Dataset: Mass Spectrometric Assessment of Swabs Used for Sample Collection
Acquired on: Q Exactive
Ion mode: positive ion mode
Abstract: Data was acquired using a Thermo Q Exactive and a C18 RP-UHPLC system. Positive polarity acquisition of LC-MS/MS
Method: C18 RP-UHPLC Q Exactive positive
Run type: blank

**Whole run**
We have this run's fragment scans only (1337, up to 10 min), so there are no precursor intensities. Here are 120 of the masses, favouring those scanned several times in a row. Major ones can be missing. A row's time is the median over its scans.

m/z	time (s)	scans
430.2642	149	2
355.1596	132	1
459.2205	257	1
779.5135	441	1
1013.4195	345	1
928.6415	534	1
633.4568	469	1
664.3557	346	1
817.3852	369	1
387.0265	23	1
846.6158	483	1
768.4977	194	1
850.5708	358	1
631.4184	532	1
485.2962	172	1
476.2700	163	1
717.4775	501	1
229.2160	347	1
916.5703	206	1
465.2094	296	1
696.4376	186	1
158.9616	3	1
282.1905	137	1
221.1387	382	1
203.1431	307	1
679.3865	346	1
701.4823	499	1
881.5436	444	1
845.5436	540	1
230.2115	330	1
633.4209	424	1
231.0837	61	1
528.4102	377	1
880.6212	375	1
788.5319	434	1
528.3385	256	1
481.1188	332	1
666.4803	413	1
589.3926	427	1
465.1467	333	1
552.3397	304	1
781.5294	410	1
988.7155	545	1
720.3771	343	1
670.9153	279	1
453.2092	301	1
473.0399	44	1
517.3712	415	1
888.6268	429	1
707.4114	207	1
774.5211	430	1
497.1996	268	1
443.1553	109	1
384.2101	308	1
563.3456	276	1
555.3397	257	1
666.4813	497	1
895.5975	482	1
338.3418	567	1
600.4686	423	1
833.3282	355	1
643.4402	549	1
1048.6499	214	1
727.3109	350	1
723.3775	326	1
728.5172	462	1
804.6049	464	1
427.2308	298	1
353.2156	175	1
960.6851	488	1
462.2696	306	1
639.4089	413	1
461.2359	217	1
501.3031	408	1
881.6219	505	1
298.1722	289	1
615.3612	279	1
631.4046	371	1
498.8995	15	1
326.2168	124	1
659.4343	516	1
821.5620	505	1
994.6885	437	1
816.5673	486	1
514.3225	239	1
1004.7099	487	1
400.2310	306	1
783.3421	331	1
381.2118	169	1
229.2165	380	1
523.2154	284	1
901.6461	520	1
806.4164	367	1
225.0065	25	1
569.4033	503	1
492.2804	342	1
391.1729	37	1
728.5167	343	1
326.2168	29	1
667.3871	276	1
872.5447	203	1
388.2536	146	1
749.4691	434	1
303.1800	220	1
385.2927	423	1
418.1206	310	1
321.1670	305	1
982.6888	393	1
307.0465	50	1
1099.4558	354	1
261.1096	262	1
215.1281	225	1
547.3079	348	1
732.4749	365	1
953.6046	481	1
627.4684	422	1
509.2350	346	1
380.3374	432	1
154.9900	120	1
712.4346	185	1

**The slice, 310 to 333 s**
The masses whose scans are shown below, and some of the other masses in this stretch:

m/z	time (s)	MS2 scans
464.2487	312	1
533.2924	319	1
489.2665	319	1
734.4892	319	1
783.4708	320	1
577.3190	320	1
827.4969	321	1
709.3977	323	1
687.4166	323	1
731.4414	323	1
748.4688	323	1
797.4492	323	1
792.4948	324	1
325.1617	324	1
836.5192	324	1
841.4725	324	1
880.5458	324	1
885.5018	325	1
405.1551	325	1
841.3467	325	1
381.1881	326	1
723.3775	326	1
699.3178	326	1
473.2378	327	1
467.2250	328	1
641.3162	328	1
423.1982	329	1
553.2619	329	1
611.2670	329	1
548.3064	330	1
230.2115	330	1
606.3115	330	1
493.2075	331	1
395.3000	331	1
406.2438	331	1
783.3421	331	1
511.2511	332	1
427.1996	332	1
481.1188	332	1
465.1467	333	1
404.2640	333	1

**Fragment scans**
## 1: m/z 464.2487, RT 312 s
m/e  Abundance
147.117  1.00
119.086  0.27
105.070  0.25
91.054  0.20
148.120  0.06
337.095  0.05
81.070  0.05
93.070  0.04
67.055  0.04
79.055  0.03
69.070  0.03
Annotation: Ion C21H38NO10+, likely [M+NH4]+ of C21H34O10; structure open. Estimated probability 0.95. Likely class: Carboxylic acids and derivatives.
Assigned peaks:
  147.117 C11H15+
  119.086 C9H11+
  105.070 C8H9+
  93.070 C7H9+
  91.054 C7H7+
  81.070 C6H9+
  67.055 C5H7+

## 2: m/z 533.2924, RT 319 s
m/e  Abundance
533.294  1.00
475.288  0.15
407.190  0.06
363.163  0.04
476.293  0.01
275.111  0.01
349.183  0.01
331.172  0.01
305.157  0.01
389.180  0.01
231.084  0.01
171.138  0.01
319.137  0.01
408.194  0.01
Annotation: Ion C24H46NaO11+, likely [M+Na]+ of C24H46O11; structure open. Estimated probability 0.98.
Candidates for C24H46O11 [M+Na]+, with the chance of each:
  CCCCCCCC(=O)OCCOCCOCCOCCOCCOCCOCCOCC(=O)O, p=0.42
  CCCCC(CC)C(=O)OCCOCCOCCOCCOCCOCCOCCOCC(=O)O, p=0.28
  none of these, p=0.30
Assigned peaks:
  533.294 C24H46NaO11+ (precursor)
  475.288 C22H44NaO9+ (C2H2O2 lost)
  407.190 C16H32NaO10+
  389.180 C16H30NaO9+
  363.163 C14H28NaO9+
  349.183 C14H30NaO8+
  319.137 C12H24NaO8+
  305.157 C12H26NaO7+
  275.111 C10H20NaO7+
  231.084 C8H16NaO6+
  171.138 C10H19O2+

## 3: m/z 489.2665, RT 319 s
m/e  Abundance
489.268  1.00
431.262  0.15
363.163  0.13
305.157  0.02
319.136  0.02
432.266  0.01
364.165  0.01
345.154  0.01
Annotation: Ion C22H42NaO10+, likely [M+Na]+ of C22H42O10; structure open. Estimated probability 0.99. Likely class: Carboxylic acids and derivatives.
Candidates for C22H42O10 [M+Na]+, with the chance of each:
  CCCCCCCC(=O)OCCOCCOCCOCCOCCOCCOCC(=O)O, p=0.43
  CCCCC(CC)C(=O)OCCOCCOCCOCCOCCOCCOCC(=O)O, p=0.28
  none of these, p=0.29
Assigned peaks:
  489.268 C22H42NaO10+ (precursor)
  431.262 C20H40NaO8+ (C2H2O2 lost)
  363.163 C14H28NaO9+
  345.154 C14H26NaO8+
  319.136 C12H24NaO8+
  305.157 C12H26NaO7+

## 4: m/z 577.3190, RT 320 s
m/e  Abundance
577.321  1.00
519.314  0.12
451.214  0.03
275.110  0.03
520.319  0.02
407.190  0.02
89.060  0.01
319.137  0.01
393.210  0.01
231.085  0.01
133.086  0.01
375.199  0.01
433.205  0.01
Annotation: Ion C26H50NaO12+, likely [M+Na]+ of C26H50O12; structure open. Estimated probability 0.99. Likely class: Carboxylic acids and derivatives.
Candidates for C26H50O12 [M+Na]+, with the chance of each:
  CCCCCCCC(=O)OCCOCCOCCOCCOCCOCCOCCOCCOCC(=O)O, p=0.34
  CCCCC(CC)C(=O)OCCOCCOCCOCCOCCOCCOCCOCCOCC(=O)O, p=0.28
  none of these, p=0.38
Assigned peaks:
  577.321 C26H50NaO12+ (precursor)
  519.314 C24H48NaO10+ (C2H2O2 lost)
  451.214 C18H36NaO11+
  433.205 C18H34NaO10+
  407.190 C16H32NaO10+
  393.210 C16H34NaO9+
  375.199 C16H32NaO8+
  319.137 C12H24NaO8+
  275.110 C10H20NaO7+
  231.085 C8H16NaO6+
  89.060 C4H9O2+

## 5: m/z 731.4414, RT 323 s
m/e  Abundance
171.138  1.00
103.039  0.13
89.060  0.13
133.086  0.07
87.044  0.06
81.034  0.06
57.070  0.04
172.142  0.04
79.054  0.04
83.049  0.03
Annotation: The ion is C34H67O16+. Estimated probability 0.94.
Assigned peaks:
  171.138 C10H19O2+
  103.039 C4H7O3+
  89.060 C4H9O2+
  87.044 C4H7O2+
  81.034 C5H5O+
  57.070 C4H9+

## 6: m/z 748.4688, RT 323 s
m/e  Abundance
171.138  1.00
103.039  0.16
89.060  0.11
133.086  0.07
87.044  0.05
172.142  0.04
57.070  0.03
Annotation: Ion C34H70NO16+, likely [M+NH4]+ of C34H66O16; structure open. Estimated probability 0.99. Likely class: Carboxylic acids and derivatives.
Candidates for C34H66O16 [M+NH4]+, with the chance of each:
  CCCCCCCC(=O)OCCOCCOCCOCCOCCOCCOCCOCCOCCOCCOCCOCCOCC(=O)O, p=0.46
  none of these, p=0.54
Assigned peaks:
  171.138 C10H19O2+
  103.039 C4H7O3+
  89.060 C4H9O2+
  87.044 C4H7O2+

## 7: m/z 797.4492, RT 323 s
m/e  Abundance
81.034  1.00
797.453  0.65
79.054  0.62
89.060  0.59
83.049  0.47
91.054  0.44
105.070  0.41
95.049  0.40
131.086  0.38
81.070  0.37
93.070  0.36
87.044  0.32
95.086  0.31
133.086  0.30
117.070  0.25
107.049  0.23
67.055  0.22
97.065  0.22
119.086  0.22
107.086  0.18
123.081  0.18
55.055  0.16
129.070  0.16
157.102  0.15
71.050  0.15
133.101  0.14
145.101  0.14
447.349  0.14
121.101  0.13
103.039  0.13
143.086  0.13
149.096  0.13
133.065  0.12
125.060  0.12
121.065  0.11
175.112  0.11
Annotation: Ion C36H70NaO17+, likely [M+Na]+ of C36H70O17; structure open. Another ion of the same compound would help confirm this. Estimated probability 0.91.
Assigned peaks:
  797.453 C36H70NaO17+ (precursor)
  175.112 C12H15O+
  157.102 C12H13+
  149.096 C10H13O+
  145.101 C11H13+
  143.086 C11H11+
  133.065 C9H9O+
  131.086 C10H11+
  129.070 C10H9+
  125.060 C7H9O2+
  123.081 C8H11O+
  121.101 C9H13+
  121.065 C8H9O+
  119.086 C9H11+
  117.070 C9H9+
  107.086 C8H11+
  107.049 C7H7O+
  105.070 C8H9+
  103.039 C4H7O3+
  97.065 C6H9O+
  95.086 C7H11+
  95.049 C6H7O+
  93.070 C7H9+
  91.054 C7H7+
  89.060 C4H9O2+
  87.044 C4H7O2+
  83.049 C5H7O+
  81.070 C6H9+
  81.034 C5H5O+
  79.054 C6H7+
  71.050 C4H7O+
  67.055 C5H7+
  55.055 C4H7+

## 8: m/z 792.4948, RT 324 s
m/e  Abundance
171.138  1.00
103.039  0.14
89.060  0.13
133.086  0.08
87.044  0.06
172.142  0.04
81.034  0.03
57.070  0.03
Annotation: Appears at about the same time as scan 7, and together they fit one molecule, C36H70O17, as [M+Na]+ there and [M+NH4]+ here. So this ion is probably C36H74NO17+.
Assigned peaks:
  171.138 C10H19O2+
  103.039 C4H7O3+
  89.060 C4H9O2+
  87.044 C4H7O2+

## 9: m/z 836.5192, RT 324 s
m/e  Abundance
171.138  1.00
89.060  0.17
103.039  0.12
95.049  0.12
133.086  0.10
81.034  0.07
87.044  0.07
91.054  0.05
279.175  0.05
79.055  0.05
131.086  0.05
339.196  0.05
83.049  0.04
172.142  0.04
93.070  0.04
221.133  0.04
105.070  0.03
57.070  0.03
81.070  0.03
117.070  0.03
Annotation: Ion C38H78NO18+, likely [M+NH4]+ of C38H74O18; structure open. Estimated probability 0.91. Likely class: Carboxylic acids and derivatives.
Candidates for C38H74O18 [M+NH4]+, with the chance of each:
  CCCCCCCC(=O)OCCOCCOCCOCCOCCOCCOCCOCCOCCOCCOCCOCCOCCOCCOCC(=O)O (in silico), p=0.09
  CC(C)(C)OC(=O)COCCOCCOCCOCCOCCOCCOCCOCCOCCOCCOCCOCCOCCOCC(=O)OC(C)(C)C, p=0.04
  CCCCC(CC)C(=O)OCCOCCOCCOCCOCCOCCOCCOCCOCCOCCOCCOCCOCCOCCOCC(=O)O (in silico), p=0.03
  none of these, p=0.84
Assigned peaks:
  339.196 C22H27O3+
  279.175 C20H23O+
  171.138 C10H19O2+
  131.086 C10H11+
  103.039 C4H7O3+
  95.049 C6H7O+
  91.054 C7H7+
  89.060 C4H9O2+
  87.044 C4H7O2+
  83.049 C5H7O+
  81.034 C5H5O+
  79.055 C6H7+

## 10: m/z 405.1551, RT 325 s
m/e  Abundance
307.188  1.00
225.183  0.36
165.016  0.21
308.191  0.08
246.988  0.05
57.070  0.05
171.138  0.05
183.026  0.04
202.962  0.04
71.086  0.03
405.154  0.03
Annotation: Ion C16H30NaO8S+, likely [M+Na]+ of C16H30O8S; structure open. Estimated probability 0.97. Likely class: Fatty Acyls.
Candidates for C16H30O8S [M+Na]+, with the chance of each:
  4-(2-decoxyethoxy)-4-oxo-3-sulfobutanoic acid, CCCCCCCCCCOCCOC(=O)C(CC(=O)O)S(=O)(=O)O, p=0.24
  CCCCCCCCCCOCCOC(=O)CC(C(=O)O)S(=O)(=O)O (in silico), p=0.13
  none of these, p=0.63
Assigned peaks:
  405.154 C16H30NaO8S+ (precursor)
  307.188 C16H28NaO4+ (H2O4S lost)
  246.988 C6H8NaO7S+
  225.183 C12H26NaO2+
  171.138 C10H19O2+
  57.070 C4H9+

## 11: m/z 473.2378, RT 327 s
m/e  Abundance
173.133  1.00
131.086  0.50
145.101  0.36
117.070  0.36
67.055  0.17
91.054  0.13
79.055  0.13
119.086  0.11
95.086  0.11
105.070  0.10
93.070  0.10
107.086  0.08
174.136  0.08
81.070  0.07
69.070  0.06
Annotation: The ion is C23H37O10+. Estimated probability 0.99.
Assigned peaks:
  173.133 C13H17+
  145.101 C11H13+
  131.086 C10H11+
  119.086 C9H11+
  117.070 C9H9+
  107.086 C8H11+
  105.070 C8H9+
  95.086 C7H11+
  93.070 C7H9+
  91.054 C7H7+
  81.070 C6H9+
  79.055 C6H7+
  69.070 C5H9+
  67.055 C5H7+

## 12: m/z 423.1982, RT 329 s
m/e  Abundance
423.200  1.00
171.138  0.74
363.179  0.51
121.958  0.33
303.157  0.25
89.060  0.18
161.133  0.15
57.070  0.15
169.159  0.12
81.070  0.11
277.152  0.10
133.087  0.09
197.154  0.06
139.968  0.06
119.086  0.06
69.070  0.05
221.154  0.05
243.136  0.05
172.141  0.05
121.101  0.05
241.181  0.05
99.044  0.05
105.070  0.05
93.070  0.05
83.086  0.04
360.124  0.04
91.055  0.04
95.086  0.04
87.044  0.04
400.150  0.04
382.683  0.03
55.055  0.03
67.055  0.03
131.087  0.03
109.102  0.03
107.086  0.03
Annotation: Ion C20H32NaO8+, likely [M+Na]+ of C20H32O8; structure open. Estimated probability 0.97.
Assigned peaks:
  423.200 C20H32NaO8+ (precursor)
  363.179 C18H28NaO6+ (C2H4O2 lost)
  303.157 C16H24NaO4+
  243.136 C14H20NaO2+
  241.181 C14H25O3+
  221.154 C14H21O2+
  197.154 C12H21O2+
  171.138 C10H19O2+
  169.159 C11H21O+
  161.133 C12H17+
  121.101 C9H13+
  119.086 C9H11+
  105.070 C8H9+
  99.044 C5H7O2+
  95.086 C7H11+
  93.070 C7H9+
  91.055 C7H7+
  89.060 C4H9O2+
  87.044 C4H7O2+
  83.086 C6H11+
  81.070 C6H9+
  69.070 C5H9+
  57.070 C4H9+
  55.055 C4H7+

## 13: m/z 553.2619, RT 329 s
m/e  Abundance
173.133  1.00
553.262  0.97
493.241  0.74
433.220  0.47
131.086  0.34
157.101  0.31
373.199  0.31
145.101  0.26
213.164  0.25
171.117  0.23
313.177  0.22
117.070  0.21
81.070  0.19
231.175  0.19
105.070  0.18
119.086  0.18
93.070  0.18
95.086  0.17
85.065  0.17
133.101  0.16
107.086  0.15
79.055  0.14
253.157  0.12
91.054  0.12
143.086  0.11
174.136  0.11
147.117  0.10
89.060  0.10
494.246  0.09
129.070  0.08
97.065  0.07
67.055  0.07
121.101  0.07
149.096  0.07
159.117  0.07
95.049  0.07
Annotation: Ion C26H42NaO11+, likely [M+Na]+ of C26H42O11; structure open. Estimated probability 0.93.
Assigned peaks:
  553.262 C26H42NaO11+ (precursor)
  493.241 C24H38NaO9+ (C2H4O2 lost)
  433.220 C22H34NaO7+
  373.199 C20H30NaO5+
  313.177 C18H26NaO3+
  253.157 C16H22NaO+
  231.175 C16H23O+
  213.164 C16H21+
  173.133 C13H17+
  171.117 C13H15+
  159.117 C12H15+
  157.101 C12H13+
  149.096 C10H13O+
  147.117 C11H15+
  145.101 C11H13+
  143.086 C11H11+
  131.086 C10H11+
  129.070 C10H9+
  121.101 C9H13+
  119.086 C9H11+
  117.070 C9H9+
  107.086 C8H11+
  105.070 C8H9+
  97.065 C6H9O+
  95.086 C7H11+
  95.049 C6H7O+
  93.070 C7H9+
  91.054 C7H7+
  89.060 C4H9O2+
  85.065 C5H9O+
  81.070 C6H9+
  79.055 C6H7+
  67.055 C5H7+

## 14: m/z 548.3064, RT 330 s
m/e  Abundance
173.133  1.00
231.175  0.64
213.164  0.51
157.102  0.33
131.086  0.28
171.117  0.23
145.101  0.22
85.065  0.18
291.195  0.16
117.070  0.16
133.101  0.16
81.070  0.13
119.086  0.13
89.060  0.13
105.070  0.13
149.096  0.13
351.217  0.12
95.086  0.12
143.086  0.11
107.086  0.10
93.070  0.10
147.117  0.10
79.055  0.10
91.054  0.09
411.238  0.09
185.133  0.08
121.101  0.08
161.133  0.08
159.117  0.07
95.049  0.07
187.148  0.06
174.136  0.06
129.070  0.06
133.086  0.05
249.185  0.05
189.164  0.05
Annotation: Appears at about the same time as scan 13, and together they fit one molecule, C26H42O11, as [M+Na]+ there and [M+NH4]+ here. So this ion is probably C26H46NO11+.
Assigned peaks:
  411.238 C22H35O7+
  351.217 C20H31O5+
  291.195 C18H27O3+
  249.185 C16H25O2+
  231.175 C16H23O+
  213.164 C16H21+
  189.164 C14H21+
  187.148 C14H19+
  185.133 C14H17+
  173.133 C13H17+
  171.117 C13H15+
  161.133 C12H17+
  159.117 C12H15+
  157.102 C12H13+
  149.096 C10H13O+
  147.117 C11H15+
  145.101 C11H13+
  143.086 C11H11+
  131.086 C10H11+
  129.070 C10H9+
  121.101 C9H13+
  119.086 C9H11+
  117.070 C9H9+
  107.086 C8H11+
  105.070 C8H9+
  95.086 C7H11+
  95.049 C6H7O+
  93.070 C7H9+
  91.054 C7H7+
  89.060 C4H9O2+
  85.065 C5H9O+
  81.070 C6H9+
  79.055 C6H7+

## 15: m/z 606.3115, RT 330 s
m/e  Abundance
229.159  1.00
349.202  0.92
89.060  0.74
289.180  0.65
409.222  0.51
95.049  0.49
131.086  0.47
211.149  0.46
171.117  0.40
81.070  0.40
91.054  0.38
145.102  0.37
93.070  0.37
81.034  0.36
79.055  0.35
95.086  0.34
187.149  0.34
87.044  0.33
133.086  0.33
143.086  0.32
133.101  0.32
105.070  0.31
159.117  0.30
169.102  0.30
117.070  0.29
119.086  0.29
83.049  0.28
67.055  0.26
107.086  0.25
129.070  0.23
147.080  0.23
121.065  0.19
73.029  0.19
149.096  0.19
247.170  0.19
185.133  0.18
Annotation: Ion C28H48NO13+, likely [M+NH4]+ of C28H44O13; structure open. Estimated probability 0.97.
Assigned peaks:
  409.222 C22H33O7+
  349.202 C20H29O5+
  289.180 C18H25O3+
  247.170 C16H23O2+
  229.159 C16H21O+
  211.149 C16H19+
  187.149 C14H19+
  185.133 C14H17+
  171.117 C13H15+
  169.102 C13H13+
  159.117 C12H15+
  149.096 C10H13O+
  147.080 C10H11O+
  145.102 C11H13+
  143.086 C11H11+
  131.086 C10H11+
  129.070 C10H9+
  121.065 C8H9O+
  119.086 C9H11+
  117.070 C9H9+
  107.086 C8H11+
  105.070 C8H9+
  95.086 C7H11+
  95.049 C6H7O+
  93.070 C7H9+
  91.054 C7H7+
  89.060 C4H9O2+
  87.044 C4H7O2+
  83.049 C5H7O+
  81.070 C6H9+
  81.034 C5H5O+
  79.055 C6H7+
  73.029 C3H5O2+
  67.055 C5H7+

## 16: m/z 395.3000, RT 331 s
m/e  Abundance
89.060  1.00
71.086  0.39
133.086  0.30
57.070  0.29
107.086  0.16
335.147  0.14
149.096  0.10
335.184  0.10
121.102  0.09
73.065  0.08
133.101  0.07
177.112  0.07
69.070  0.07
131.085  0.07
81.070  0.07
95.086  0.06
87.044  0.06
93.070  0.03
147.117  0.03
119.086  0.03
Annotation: Ion C20H43O7+, likely [M+H]+ of C20H42O7; structure open. Estimated probability 0.94. Likely class: Organooxygen compounds.
Candidates for C20H42O7 [M+H]+, with the chance of each:
  CCCCCCCCOCCOCCOCCOCCOCCOCCO, p=0.46
  none of these, p=0.54
Assigned peaks:
  149.096 C10H13O+
  131.085 C10H11+
  121.102 C9H13+
  107.086 C8H11+
  95.086 C7H11+
  89.060 C4H9O2+
  87.044 C4H7O2+
  81.070 C6H9+
  73.065 C4H9O+
  71.086 C5H11+
  69.070 C5H9+
  57.070 C4H9+

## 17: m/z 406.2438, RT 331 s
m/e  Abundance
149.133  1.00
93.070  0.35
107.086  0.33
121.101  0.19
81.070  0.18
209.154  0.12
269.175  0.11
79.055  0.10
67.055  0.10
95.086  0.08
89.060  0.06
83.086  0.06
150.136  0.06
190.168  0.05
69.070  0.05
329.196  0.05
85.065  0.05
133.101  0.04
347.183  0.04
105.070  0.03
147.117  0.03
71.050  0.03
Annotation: Ion C19H36NO8+, likely [M+NH4]+ of C19H32O8; structure open. Estimated probability 0.99.
Assigned peaks:
  329.196 C17H29O6+ (C2H7NO2 lost)
  269.175 C15H25O4+
  209.154 C13H21O2+
  149.133 C11H17+
  121.101 C9H13+
  107.086 C8H11+
  95.086 C7H11+
  93.070 C7H9+
  89.060 C4H9O2+
  85.065 C5H9O+
  83.086 C6H11+
  81.070 C6H9+
  79.055 C6H7+
  69.070 C5H9+
  67.055 C5H7+

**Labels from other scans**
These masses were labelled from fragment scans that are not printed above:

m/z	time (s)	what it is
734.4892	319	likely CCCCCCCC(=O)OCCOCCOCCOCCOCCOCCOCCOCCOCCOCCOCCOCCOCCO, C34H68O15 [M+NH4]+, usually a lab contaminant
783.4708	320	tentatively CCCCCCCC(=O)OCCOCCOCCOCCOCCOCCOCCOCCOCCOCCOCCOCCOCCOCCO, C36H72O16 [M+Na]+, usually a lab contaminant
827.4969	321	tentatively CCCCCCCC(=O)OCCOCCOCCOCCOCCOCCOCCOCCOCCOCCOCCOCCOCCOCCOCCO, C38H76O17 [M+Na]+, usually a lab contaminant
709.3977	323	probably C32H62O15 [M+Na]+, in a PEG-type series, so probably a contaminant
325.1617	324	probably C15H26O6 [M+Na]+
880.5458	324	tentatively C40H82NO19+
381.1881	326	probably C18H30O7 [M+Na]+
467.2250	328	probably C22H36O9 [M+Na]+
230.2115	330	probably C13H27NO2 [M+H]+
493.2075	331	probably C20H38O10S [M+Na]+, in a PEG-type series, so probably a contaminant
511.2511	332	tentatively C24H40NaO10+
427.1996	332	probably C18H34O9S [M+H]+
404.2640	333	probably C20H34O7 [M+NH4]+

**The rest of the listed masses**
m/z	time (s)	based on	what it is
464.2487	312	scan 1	probably C21H34O10 [M+NH4]+
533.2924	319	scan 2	probably C24H46O11 [M+Na]+
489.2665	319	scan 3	probably C22H42O10 [M+Na]+
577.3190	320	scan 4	probably C26H50O12 [M+Na]+
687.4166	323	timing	probably [M+H]+ of the molecule that gives 709.3977 (C32H62O15), in a PEG-type series, so probably a contaminant
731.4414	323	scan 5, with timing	probably [M+H]+ of the molecule that gives 748.4688 (C34H66O16)
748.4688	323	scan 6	probably C34H66O16 [M+NH4]+
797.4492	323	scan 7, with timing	probably [M+Na]+ of the molecule that gives 792.4948 (C36H70O17)
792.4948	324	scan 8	probably C36H70O17 [M+NH4]+
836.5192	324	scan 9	probably C38H74O18 [M+NH4]+
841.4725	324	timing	probably [M+Na]+ of the molecule that gives 836.5192 (C38H74O18)
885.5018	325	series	likely a PEG-type polymer or detergent, in a series 44.026 Da apart in neutral mass
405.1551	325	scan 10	probably C16H30O8S [M+Na]+
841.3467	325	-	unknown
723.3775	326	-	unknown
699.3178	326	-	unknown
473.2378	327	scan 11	C23H37O10+
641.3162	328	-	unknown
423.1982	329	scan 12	probably C20H32O8 [M+Na]+
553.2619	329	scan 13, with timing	probably [M+Na]+ of the molecule that gives 548.3064 (C26H42O11)
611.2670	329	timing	probably [M+Na]+ of the molecule that gives 606.3115 (C28H44O13)
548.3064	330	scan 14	probably C26H42O11 [M+NH4]+
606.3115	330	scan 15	probably C28H44O13 [M+NH4]+
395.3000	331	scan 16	probably C20H42O7 [M+H]+
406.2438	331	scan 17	probably C19H32O8 [M+NH4]+
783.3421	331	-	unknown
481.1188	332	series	likely a PEG-type polymer or detergent, in a series 44.026 Da apart in neutral mass
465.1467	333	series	likely a PEG-type polymer or detergent, in a series 44.026 Da apart in neutral mass

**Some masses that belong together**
- At 323 s, 2 masses probably come from one molecule, C32H62O15, in a PEG-type series, so probably a contaminant: 709.3977 [M+Na]+ and 687.4166 [M+H]+.
- At 323 s, 2 masses probably come from one molecule, C34H66O16: 748.4688 [M+NH4]+ and 731.4414 [M+H]+.
- At 324 s, 2 masses probably come from one molecule, C36H70O17: 792.4948 [M+NH4]+ and 797.4492 [M+Na]+.
- At 324 s, 2 masses probably come from one molecule, C38H74O18: 836.5192 [M+NH4]+ and 841.4725 [M+Na]+.
- At 330 s, 2 masses probably come from one molecule, C26H42O11: 548.3064 [M+NH4]+ and 553.2619 [M+Na]+.
- At 330 s, 2 masses probably come from one molecule, C28H44O13: 606.3115 [M+NH4]+ and 611.2670 [M+Na]+.